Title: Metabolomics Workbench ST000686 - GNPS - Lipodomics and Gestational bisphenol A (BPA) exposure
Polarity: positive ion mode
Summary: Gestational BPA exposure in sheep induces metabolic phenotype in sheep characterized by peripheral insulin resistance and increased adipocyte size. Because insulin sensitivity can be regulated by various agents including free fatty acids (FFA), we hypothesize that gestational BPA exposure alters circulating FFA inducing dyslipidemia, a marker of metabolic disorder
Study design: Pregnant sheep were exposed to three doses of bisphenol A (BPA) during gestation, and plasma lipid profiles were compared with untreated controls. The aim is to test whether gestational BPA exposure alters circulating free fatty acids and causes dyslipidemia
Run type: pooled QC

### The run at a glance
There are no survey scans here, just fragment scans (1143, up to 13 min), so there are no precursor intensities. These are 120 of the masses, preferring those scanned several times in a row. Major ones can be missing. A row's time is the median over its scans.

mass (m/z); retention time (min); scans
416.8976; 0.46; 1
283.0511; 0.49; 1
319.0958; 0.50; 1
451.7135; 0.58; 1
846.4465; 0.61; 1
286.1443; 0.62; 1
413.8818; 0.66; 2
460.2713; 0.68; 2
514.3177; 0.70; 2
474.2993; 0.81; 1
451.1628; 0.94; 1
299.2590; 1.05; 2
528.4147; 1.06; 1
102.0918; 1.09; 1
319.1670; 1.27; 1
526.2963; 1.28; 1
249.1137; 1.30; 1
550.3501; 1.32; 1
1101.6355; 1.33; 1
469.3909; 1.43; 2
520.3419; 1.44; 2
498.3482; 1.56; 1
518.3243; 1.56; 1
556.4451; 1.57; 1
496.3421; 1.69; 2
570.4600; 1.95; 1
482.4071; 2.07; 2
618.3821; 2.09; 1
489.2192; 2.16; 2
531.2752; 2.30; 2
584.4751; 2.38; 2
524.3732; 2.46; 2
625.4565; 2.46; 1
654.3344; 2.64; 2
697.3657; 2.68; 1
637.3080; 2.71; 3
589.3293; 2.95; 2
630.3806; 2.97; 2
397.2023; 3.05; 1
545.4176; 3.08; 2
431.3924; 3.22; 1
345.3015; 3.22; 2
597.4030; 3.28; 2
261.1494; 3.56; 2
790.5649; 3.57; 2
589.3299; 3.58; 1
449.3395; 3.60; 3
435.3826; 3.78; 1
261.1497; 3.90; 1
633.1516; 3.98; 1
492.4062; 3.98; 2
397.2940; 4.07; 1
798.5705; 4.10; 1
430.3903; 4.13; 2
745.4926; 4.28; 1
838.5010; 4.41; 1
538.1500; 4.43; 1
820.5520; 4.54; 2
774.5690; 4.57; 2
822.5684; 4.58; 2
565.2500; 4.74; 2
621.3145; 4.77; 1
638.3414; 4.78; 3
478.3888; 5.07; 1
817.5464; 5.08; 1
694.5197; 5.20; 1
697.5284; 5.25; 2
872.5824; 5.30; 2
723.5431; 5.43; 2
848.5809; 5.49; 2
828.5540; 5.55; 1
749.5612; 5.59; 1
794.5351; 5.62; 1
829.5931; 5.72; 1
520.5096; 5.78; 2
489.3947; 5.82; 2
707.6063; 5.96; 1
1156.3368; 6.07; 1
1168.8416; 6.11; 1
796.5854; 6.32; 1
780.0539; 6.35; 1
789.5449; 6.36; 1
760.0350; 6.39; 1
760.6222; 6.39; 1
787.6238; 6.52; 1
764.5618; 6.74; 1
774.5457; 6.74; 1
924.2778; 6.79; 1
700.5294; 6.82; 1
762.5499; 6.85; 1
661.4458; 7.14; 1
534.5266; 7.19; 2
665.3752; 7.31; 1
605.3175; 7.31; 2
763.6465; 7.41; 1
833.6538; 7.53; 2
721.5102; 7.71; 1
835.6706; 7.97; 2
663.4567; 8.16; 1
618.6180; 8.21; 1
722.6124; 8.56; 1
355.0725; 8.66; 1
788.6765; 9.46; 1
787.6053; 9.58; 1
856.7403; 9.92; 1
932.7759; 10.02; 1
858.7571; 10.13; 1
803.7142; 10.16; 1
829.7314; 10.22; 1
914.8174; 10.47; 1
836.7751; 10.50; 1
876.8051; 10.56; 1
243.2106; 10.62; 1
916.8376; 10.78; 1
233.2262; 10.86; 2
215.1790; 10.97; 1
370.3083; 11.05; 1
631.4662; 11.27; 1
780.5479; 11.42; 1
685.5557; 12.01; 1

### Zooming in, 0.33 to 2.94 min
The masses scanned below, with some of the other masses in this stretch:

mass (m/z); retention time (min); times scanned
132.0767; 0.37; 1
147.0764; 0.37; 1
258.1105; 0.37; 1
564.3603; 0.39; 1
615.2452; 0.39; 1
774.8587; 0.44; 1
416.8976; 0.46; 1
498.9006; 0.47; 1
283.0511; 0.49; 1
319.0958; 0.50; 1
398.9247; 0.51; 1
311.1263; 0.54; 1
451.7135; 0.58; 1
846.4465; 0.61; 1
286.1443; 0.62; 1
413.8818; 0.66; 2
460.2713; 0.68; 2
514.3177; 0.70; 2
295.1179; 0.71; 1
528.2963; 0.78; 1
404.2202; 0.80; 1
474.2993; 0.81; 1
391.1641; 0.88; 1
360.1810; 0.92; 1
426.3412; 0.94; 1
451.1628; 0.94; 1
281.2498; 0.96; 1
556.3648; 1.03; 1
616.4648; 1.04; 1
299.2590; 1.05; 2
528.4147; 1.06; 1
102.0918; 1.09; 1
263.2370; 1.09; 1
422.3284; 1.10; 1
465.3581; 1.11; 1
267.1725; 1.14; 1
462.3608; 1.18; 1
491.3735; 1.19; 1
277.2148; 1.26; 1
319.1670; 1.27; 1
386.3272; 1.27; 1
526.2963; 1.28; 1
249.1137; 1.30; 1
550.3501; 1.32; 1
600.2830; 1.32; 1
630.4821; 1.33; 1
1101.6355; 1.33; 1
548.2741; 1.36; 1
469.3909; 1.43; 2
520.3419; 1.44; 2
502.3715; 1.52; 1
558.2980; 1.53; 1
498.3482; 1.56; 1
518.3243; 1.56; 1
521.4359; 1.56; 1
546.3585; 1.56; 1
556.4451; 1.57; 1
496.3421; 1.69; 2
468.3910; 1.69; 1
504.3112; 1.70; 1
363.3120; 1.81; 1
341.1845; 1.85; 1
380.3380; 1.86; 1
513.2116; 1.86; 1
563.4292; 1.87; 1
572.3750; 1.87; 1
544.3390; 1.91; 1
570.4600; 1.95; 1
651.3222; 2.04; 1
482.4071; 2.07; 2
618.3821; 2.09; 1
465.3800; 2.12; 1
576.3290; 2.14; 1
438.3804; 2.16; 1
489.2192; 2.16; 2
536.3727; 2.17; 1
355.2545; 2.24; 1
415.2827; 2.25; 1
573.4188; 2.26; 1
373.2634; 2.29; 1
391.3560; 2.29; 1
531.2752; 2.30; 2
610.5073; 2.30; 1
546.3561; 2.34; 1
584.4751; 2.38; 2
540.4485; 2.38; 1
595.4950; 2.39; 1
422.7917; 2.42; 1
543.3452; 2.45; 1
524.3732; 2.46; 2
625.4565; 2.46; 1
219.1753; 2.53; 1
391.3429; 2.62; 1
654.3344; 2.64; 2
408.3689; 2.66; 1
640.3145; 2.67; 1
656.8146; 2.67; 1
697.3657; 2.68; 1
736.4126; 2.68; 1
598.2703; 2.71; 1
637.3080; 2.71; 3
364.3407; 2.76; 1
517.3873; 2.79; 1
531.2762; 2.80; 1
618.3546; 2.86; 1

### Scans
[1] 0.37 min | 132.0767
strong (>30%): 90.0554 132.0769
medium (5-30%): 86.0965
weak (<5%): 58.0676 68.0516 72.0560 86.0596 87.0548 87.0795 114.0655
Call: Tentative: Creatine (C4H9N3O2, [M+H]+), CN(CC(=O)O)C(=N)N, or a close isomer. Belongs to Organic acids and derivatives > Carboxylic acids and derivatives.
Peak formulas, by exact mass: 132.0769 precursor | 114.0655 C4H8N3O+ | 90.0554 C3H8NO2+ | 87.0548 C3H7N2O+

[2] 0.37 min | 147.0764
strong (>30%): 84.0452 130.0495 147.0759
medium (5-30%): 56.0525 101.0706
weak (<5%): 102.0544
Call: Best structure, with high confidence: Glutamine, NC(=O)CCC(N)C(=O)O (C5H10N2O3, [M+H]+). Likely class: Carboxylic acids and derivatives.
Chance of each structure for C5H10N2O3 [M+H]+: Glutamine, NC(=O)CCC(N)C(=O)O 91% | none of these 9%
Peak formulas, by exact mass: 147.0759 precursor | 130.0495 C5H8NO3+ | 101.0706 C4H9N2O+ | 84.0452 C4H6NO+

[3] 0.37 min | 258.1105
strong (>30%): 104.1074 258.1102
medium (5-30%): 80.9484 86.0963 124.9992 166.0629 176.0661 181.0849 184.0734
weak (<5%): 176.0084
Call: The ion is C8H21NO6P+. Likely class: Glycerophospholipids.
Peak formulas, by exact mass: 258.1102 precursor | 184.0734 C5H15NO4P+ | 166.0629 C5H13NO3P+ | 124.9992 C2H6O4P+ | 104.1074 C5H14NO+ | 86.0963 C5H12N+

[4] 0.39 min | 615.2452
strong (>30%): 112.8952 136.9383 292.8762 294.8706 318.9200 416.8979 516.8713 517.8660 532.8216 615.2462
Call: The ion is C33H35N4O8+. This scan alone may not settle the call. Much of the strong signal is not assigned to this ion.

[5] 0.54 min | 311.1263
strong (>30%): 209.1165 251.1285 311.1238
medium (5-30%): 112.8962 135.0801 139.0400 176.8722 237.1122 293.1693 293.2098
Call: Best ion formula, uncertain: C14H19N2O6+. The call may need more than this one scan.
Peak formulas, by exact mass: 311.1238 precursor | 237.1122 C13H17O4+ | 209.1165 C12H17O3+ | 139.0400 C7H7O3+ | 135.0801 C9H11O+

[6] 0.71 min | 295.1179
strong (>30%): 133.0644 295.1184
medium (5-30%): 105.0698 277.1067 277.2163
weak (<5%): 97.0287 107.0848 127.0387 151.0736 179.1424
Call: The ion is C15H19O6+.
Peak formulas, by exact mass: 295.1184 precursor | 277.1067 C15H17O5+ | 133.0644 C9H9O+ | 127.0387 C6H7O3+ | 105.0698 C8H9+

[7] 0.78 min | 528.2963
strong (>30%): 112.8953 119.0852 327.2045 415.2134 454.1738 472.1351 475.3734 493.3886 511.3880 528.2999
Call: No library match. Formula: undetermined. By mass alone: 119.0852 C9H11+.

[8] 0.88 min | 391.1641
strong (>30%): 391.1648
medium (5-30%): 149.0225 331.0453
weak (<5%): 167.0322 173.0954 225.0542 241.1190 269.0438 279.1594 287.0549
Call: Best ion formula, uncertain: C21H24N2NaO4+. This ion alone may not settle the call.
Peak formulas, by exact mass: 391.1648 precursor | 225.0542 C14H9O3+ | 173.0954 C12H13O+ | 167.0322 C6H8NaO4+ | 149.0225 C8H5O3+

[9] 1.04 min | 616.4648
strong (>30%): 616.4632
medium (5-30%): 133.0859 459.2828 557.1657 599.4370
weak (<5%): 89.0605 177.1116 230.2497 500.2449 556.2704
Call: C30H66NO11+; most likely C30H62O11 as [M+NH4]+. No structure assigned. Likely class: Organooxygen compounds.
Chance of each structure for C30H62O11 [M+NH4]+: CCCCCCCCCCOCCOCCOCCOCCOCCOCCOCCOCCOCCOCCO 45% | CCCCCCC(CCC)OCCOCCOCCOCCOCCOCCOCCOCCOCCOCCO 5% | none of these 50%
Peak formulas, by exact mass: 616.4632 precursor | 599.4370 C30H63O11+ | 459.2828 C20H43O11+ | 177.1116 C8H17O4+ | 133.0859 C6H13O3+ | 89.0605 C4H9O2+

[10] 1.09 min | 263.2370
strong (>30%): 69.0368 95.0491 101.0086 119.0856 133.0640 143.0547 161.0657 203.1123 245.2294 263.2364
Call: Best ion formula, uncertain: C18H31O+.

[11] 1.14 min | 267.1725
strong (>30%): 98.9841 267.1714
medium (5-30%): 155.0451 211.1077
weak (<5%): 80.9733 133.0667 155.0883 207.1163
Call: [M+H]+ of C12H27O4P, probably Tributyl phosphate, CCCCOP(=O)(OCCCC)OCCCC. Likely class: Organic phosphoric acids and derivatives. This scan alone may not settle the call.
Chance of each structure for C12H27O4P [M+H]+: Tributyl phosphate, CCCCOP(=O)(OCCCC)OCCCC 70% | Triisobutyl phosphate, CC(C)COP(=O)(OCC(C)C)OCC(C)C 5% | none of these 25%
Peak formulas, by exact mass: 267.1714 precursor | 98.9841 H4O4P+

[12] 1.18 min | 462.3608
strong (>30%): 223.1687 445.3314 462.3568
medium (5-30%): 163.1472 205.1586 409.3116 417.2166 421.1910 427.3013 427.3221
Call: The ion is C28H48NO4+.
Peak formulas, by exact mass: 462.3568 precursor | 445.3314 C28H45O4+ | 427.3221 C28H43O3+ | 409.3116 C28H41O2+ | 223.1687 C14H23O2+ | 205.1586 C14H21O+ | 163.1472 C12H19+

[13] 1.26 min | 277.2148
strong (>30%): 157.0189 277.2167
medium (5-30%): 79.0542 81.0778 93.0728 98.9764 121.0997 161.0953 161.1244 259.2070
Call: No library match. Formula: undetermined. By mass alone: 79.0542 C6H7+.

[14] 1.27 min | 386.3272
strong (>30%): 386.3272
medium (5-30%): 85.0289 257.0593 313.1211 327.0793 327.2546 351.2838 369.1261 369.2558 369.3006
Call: Best ion formula, uncertain: C22H44NO4+.

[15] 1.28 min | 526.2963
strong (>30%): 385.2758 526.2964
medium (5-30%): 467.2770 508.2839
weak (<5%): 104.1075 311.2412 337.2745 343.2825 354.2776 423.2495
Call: Lipid: LPE 22:6 (C27H44NO7P, [M+H]+). The chain is known only by its carbons and double bonds.
Peak formulas, by exact mass: 526.2964 precursor | 508.2839 C27H43NO6P+ | 467.2770 C25H42NO5P+• | 423.2495 C20H40O7P+ | 385.2758 C25H37O3+ | 343.2825 C20H39O4+ | 337.2745 C21H37O3+

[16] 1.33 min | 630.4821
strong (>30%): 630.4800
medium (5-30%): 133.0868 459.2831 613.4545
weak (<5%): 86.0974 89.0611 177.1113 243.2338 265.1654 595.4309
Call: C31H68NO11+; most likely C31H64O11 as [M+NH4]+. No structure assigned. Likely class: Organooxygen compounds.
Chance of each structure for C31H64O11 [M+NH4]+: CCCCCCCCCCCOCCOCCOCCOCCOCCOCCOCCOCCOCCOCCO 22% | CCCCCC(CCCCC)OCCOCCOCCOCCOCCOCCOCCOCCOCCOCCO 10% | CCCCCCCCCC(C)OCCOCCOCCOCCOCCOCCOCCOCCOCCOCCO (in silico) 6% | none of these 62%
Peak formulas, by exact mass: 630.4800 precursor | 613.4545 C31H65O11+ | 459.2831 C20H43O11+ | 265.1654 C12H25O6+ | 243.2338 C15H31O2+ | 177.1113 C8H17O4+ | 133.0868 C6H13O3+

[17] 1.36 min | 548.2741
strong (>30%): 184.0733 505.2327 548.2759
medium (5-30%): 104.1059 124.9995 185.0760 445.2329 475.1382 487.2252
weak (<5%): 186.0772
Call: Comes out with scan 15, and the two masses fit one molecule, C27H44NO7P, as [M+H]+ there and [M+Na]+ here. The ion is then C27H44NNaO7P+.
Peak formulas, by exact mass: 548.2759 precursor | 505.2327 C25H39NaO7P+ | 487.2252 C25H37NaO6P+ | 104.1059 C5H14NO+

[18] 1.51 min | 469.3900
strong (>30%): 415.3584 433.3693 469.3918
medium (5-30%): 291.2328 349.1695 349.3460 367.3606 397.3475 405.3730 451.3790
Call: C28H53O5+; most likely C28H52O5 as [M+H]+. No structure assigned.
Peak formulas, by exact mass: 469.3918 precursor | 451.3790 C28H51O4+ | 433.3693 C28H49O3+ | 415.3584 C28H47O2+ | 405.3730 C27H49O2+ | 397.3475 C28H45O+ | 349.3460 C24H45O+

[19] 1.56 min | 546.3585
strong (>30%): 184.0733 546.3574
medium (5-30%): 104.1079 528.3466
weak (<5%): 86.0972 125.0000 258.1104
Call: LPC 20:3, C28H52NO7P, [M+H]+; lysophosphatidylcholine by its class-specific fragments. The chain is known only by its carbons and double bonds.
Peak formulas, by exact mass: 546.3574 precursor | 528.3466 C28H51NO6P+ | 184.0733 C5H15NO4P+ | 125.0000 C2H6O4P+ | 104.1079 C5H14NO+ | 86.0972 C5H12N+

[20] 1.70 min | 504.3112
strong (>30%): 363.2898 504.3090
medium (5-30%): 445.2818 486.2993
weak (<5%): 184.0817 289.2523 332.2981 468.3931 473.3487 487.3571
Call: Lipid: LPE 20:3 (C25H46NO7P, [M+H]+).
Peak formulas, by exact mass: 504.3090 precursor | 486.2993 C25H45NO6P+ | 363.2898 C23H39O3+ | 289.2523 C20H33O+

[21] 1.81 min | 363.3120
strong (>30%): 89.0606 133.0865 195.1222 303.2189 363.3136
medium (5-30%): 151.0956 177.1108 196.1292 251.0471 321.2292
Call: C20H43O5+; most likely C20H42O5 as [M+H]+. No structure assigned. Likely class: Organooxygen compounds.
Chance of each structure for C20H42O5 [M+H]+: 3,6,9,12-Tetraoxatetracosan-1-ol, CCCCCCCCCCCCOCCOCCOCCOCCO 49% | none of these 51%
Peak formulas, by exact mass: 363.3136 precursor | 195.1222 C8H19O5+ | 151.0956 C6H15O4+

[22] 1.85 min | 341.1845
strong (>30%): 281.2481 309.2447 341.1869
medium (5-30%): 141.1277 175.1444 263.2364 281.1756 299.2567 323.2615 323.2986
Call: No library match. Formula: undetermined.

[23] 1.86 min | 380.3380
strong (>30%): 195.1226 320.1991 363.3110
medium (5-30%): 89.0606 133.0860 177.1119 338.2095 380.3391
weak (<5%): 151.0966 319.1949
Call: Comes out with scan 21, and the two masses fit one molecule, C20H42O5, as [M+H]+ there and [M+NH4]+ here. Likely 3,6,9,12-Tetraoxatetracosan-1-ol, CCCCCCCCCCCCOCCOCCOCCOCCO or a close isomer (C20H42O5, [M+NH4]+). Likely class: Organooxygen compounds.
Peak formulas, by exact mass: 380.3391 precursor | 363.3110 C20H43O5+ | 195.1226 C8H19O5+ | 151.0966 C6H15O4+

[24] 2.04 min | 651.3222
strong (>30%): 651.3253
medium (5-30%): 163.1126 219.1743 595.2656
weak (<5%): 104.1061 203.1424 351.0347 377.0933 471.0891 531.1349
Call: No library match. Formula: undetermined. By mass alone: 163.1126 C11H15O+, 104.1061 C5H14NO+.

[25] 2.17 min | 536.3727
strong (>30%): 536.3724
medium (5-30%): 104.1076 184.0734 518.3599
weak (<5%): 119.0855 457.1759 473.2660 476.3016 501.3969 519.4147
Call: LPC 19:1, C27H54NO7P, [M+H]+; lysophosphatidylcholine by its class-specific fragments.
Peak formulas, by exact mass: 536.3724 precursor | 518.3599 C27H53NO6P+ | 184.0734 C5H15NO4P+ | 119.0855 C9H11+ | 104.1076 C5H14NO+

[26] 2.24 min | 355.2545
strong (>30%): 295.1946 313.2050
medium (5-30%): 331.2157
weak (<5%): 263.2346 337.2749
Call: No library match. Formula candidates: C18H35N4OS+, score 0.32. Neutral losses: C3H6 to 313.2050.

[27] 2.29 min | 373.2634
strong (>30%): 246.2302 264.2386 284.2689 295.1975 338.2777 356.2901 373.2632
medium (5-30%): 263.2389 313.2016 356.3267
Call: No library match. Formula: undetermined.

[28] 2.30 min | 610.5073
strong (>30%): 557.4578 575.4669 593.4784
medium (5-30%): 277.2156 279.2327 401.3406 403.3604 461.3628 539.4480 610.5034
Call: C36H68NO6+; most likely C36H64O6 as [M+NH4]+. No structure assigned.
Peak formulas, by exact mass: 610.5034 precursor | 593.4784 C36H65O6+ | 575.4669 C36H63O5+ | 557.4578 C36H61O4+ | 539.4480 C36H59O3+ | 279.2327 C18H31O2+ | 277.2156 C18H29O2+

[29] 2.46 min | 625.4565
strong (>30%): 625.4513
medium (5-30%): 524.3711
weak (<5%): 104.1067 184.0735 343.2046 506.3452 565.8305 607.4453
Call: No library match. Formula candidates: C33H61N4O7+, score 0.34. Neutral losses: H2O to 607.4453. By mass alone: 104.1067 C5H14NO+. Possible markers: 104.1067 (choline).

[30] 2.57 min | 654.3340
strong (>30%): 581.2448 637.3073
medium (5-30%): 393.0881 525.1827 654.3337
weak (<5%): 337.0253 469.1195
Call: [M+NH4]+ of C33H50O8P2; best candidate, uncertain: CC(C)(C)c1ccc(OP2(=O)OCC3(CO2)COP(=O)(Oc2ccc(C(C)(C)C)cc2C(C)(C)C)OC3)c(C(C)(C)C)c1.
Chance of each structure for C33H50O8P2 [M+NH4]+: CC(C)(C)c1ccc(OP2(=O)OCC3(CO2)COP(=O)(Oc2ccc(C(C)(C)C)cc2C(C)(C)C)OC3)c(C(C)(C)C)c1 63% | none of these 37%
Peak formulas, by exact mass: 654.3337 precursor | 637.3073 C33H51O8P2+ | 581.2448 C29H43O8P2+ | 525.1827 C25H35O8P2+ | 393.0881 C15H23O8P2+

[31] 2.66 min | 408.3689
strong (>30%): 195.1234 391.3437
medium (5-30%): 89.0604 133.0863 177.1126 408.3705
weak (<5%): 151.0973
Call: [M+NH4]+ of C22H46O5; a weak lead is 2-[2-[2-(2-tetradecoxyethoxy)ethoxy]ethoxy]ethanol, CCCCCCCCCCCCCCOCCOCCOCCOCCO or something close to it. Likely class: Organooxygen compounds.
Peak formulas, by exact mass: 408.3705 precursor | 391.3437 C22H47O5+ | 195.1234 C8H19O5+ | 151.0973 C6H15O4+

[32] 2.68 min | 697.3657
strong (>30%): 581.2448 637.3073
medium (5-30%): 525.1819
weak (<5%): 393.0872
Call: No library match. Formula candidates: C32H57O16+, score 0.41.

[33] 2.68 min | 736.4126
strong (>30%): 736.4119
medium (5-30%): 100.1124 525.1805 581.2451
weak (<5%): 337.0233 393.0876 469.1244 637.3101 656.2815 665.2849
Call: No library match. Formula: undetermined. By mass alone: 100.1124 C6H14N+.

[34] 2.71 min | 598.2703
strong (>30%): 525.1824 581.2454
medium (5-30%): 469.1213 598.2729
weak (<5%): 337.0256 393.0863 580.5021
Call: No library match. Formula candidates: C38H36N3O4+, score 0.13.

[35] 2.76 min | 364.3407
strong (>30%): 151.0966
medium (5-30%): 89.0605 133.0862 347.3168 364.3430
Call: Likely 2-[2-(2-tetradecoxyethoxy)ethoxy]ethanol, CCCCCCCCCCCCCCOCCOCCOCCO or a close isomer (C20H42O4, [M+NH4]+). Likely class: Organooxygen compounds.
Peak formulas, by exact mass: 364.3430 precursor | 347.3168 C20H43O4+ | 151.0966 C6H15O4+

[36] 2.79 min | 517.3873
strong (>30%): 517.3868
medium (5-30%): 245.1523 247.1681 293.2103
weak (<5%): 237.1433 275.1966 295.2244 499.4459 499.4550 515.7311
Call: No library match. Formula: undetermined.

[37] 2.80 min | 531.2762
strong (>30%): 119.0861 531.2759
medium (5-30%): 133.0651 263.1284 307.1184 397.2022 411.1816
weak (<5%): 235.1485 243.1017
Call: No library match. Formula candidates: C33H39O6+, score 0.21. By mass alone: 119.0861 C9H11+.

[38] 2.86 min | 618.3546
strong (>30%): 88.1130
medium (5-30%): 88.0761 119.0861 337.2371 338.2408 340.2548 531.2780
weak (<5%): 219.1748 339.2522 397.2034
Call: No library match. Formula: undetermined. By mass alone: 119.0861 C9H11+, 88.1130 C5H14N+, 88.0761 C4H10NO+.

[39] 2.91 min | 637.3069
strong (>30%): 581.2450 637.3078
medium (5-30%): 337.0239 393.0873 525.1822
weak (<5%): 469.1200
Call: This mass peaks at the same time as that of scan 30, and the two masses fit one molecule, C33H50O8P2, as [M+NH4]+ there and [M+H]+ here. From this scan alone: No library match. Formula candidates: C27H50NaO15+, score 0.34; C29H49O15+, score 0.33. Neutral losses: C4H8 to 581.2450.

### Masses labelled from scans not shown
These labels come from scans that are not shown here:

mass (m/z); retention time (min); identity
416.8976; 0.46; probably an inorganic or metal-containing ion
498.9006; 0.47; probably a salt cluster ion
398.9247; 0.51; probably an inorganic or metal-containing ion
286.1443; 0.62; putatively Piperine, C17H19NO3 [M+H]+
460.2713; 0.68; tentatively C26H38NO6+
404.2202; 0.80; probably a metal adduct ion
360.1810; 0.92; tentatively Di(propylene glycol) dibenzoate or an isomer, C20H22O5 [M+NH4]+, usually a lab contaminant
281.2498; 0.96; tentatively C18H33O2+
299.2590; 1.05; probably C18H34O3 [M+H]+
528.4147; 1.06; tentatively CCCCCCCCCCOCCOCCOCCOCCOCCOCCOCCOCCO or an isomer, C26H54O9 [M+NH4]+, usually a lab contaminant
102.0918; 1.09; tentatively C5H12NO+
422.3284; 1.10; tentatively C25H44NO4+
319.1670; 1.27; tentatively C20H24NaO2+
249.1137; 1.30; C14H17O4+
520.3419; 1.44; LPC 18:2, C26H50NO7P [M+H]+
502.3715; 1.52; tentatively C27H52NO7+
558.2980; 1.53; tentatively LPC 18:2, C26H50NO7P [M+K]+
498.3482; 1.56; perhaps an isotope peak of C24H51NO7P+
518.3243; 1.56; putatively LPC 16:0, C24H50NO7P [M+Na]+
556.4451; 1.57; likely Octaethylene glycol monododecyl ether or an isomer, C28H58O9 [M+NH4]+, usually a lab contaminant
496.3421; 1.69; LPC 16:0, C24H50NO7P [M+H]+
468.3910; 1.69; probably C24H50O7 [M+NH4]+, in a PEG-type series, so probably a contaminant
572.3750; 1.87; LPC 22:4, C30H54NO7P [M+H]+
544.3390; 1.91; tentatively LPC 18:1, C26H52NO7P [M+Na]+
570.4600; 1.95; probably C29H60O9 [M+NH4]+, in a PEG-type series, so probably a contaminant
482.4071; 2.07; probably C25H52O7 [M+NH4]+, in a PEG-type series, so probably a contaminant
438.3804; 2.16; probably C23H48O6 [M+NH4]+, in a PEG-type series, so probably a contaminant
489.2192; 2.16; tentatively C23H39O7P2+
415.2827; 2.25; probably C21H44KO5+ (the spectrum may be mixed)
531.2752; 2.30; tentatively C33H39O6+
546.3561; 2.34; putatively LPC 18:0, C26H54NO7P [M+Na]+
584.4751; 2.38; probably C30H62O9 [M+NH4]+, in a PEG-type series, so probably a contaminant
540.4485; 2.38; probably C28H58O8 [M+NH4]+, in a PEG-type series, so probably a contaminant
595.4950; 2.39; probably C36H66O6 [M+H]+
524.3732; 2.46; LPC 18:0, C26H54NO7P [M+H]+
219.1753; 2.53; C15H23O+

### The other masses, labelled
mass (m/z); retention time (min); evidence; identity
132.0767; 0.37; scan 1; tentatively Creatine or an isomer, C4H9N3O2 [M+H]+
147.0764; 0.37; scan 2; Glutamine, C5H10N2O3 [M+H]+
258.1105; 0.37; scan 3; C8H21NO6P+
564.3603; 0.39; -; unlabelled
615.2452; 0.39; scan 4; probably C33H35N4O8+ (the spectrum may be mixed)
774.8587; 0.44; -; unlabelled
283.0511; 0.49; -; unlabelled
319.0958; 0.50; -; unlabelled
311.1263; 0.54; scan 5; tentatively C14H19N2O6+
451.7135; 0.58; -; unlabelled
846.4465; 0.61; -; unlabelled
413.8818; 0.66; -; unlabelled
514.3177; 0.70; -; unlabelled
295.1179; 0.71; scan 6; C15H19O6+
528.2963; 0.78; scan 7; unlabelled
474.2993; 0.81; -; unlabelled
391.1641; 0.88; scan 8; tentatively C21H24N2NaO4+
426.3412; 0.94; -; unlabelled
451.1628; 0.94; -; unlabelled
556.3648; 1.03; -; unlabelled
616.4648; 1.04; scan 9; probably C30H62O11 [M+NH4]+
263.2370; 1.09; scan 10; tentatively C18H31O+
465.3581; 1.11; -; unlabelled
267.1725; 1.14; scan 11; likely Tributyl phosphate, C12H27O4P [M+H]+, usually a lab contaminant
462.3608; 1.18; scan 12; C28H48NO4+
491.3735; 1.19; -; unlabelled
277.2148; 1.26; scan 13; unlabelled
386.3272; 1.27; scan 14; tentatively C22H44NO4+
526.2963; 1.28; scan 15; LPE 22:6, C27H44NO7P [M+H]+
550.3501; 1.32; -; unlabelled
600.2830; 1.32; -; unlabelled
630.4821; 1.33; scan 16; probably C31H64O11 [M+NH4]+
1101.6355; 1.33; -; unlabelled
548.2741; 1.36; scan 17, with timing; probably [M+Na]+ of the molecule that gives 526.2963 (LPE 22:6)
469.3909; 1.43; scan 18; probably C28H52O5 [M+H]+
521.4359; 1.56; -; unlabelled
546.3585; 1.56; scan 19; LPC 20:3, C28H52NO7P [M+H]+
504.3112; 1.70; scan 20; LPE 20:3, C25H46NO7P [M+H]+
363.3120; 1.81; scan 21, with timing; probably [M+H]+ of the molecule that gives 380.3380 (likely 3,6,9,12-Tetraoxatetracosan-1-ol or an isomer), usually a lab contaminant
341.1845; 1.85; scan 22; unlabelled
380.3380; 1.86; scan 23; likely 3,6,9,12-Tetraoxatetracosan-1-ol or an isomer, C20H42O5 [M+NH4]+, usually a lab contaminant
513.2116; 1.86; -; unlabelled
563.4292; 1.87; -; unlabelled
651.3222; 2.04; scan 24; unlabelled
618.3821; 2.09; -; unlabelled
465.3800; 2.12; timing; probably [M+H]+ of the molecule that gives 482.4071 (C25H52O7), in a PEG-type series, so probably a contaminant
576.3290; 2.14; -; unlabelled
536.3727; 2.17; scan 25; LPC 19:1, C27H54NO7P [M+H]+
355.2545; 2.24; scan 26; unlabelled
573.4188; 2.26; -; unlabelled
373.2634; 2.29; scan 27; unlabelled
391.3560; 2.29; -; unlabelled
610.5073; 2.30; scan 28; probably C36H64O6 [M+NH4]+
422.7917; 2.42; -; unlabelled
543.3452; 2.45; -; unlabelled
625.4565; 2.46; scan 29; unlabelled
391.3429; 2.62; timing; probably [M+H]+ of the molecule that gives 408.3689 (C22H46O5), usually a lab contaminant
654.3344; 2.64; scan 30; tentatively CC(C)(C)c1ccc(OP2(=O)OCC3(CO2)COP(=O)(Oc2ccc(C(C)(C)C)cc2C(C)(C)C)OC3)c(C(C)(C)C)c1, C33H50O8P2 [M+NH4]+, usually a lab contaminant
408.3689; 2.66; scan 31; tentatively 2-[2-[2-(2-tetradecoxyethoxy)ethoxy]ethoxy]ethanol or an isomer, C22H46O5 [M+NH4]+, usually a lab contaminant
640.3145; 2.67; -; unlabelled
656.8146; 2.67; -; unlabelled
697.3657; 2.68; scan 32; unlabelled
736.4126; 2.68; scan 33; unlabelled
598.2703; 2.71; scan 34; unlabelled
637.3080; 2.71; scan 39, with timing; probably [M+H]+ of the molecule that gives 654.3344 (C33H50O8P2), usually a lab contaminant
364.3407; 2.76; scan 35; likely 2-[2-(2-tetradecoxyethoxy)ethoxy]ethanol or an isomer, C20H42O4 [M+NH4]+, usually a lab contaminant
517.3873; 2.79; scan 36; unlabelled
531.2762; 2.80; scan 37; unlabelled
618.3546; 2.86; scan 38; unlabelled

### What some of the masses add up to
- At 1.28 min, 2 masses probably come from one molecule, LPE 22:6 (C27H44NO7P): 526.2963 [M+H]+ and 548.2741 [M+Na]+.
- At 1.86 min, 2 masses probably come from one molecule, likely 3,6,9,12-Tetraoxatetracosan-1-ol or an isomer (C20H42O5), usually a lab contaminant: 380.3380 [M+NH4]+ and 363.3120 [M+H]+.
- At 2.07 min, 2 masses probably come from one molecule, C25H52O7, in a PEG-type series, so probably a contaminant: 482.4071 [M+NH4]+ and 465.3800 [M+H]+.
- At 2.64 min, 2 masses probably come from one molecule, tentatively CC(C)(C)c1ccc(OP2(=O)OCC3(CO2)COP(=O)(Oc2ccc(C(C)(C)C)cc2C(C)(C)C)OC3)c(C(C)(C)C)c1 (C33H50O8P2), usually a lab contaminant: 654.3344 [M+NH4]+ and 637.3080 [M+H]+.
- At 2.66 min, 2 masses probably come from one molecule, tentatively 2-[2-[2-(2-tetradecoxyethoxy)ethoxy]ethoxy]ethanol or an isomer (C22H46O5), usually a lab contaminant: 408.3689 [M+NH4]+ and 391.3429 [M+H]+.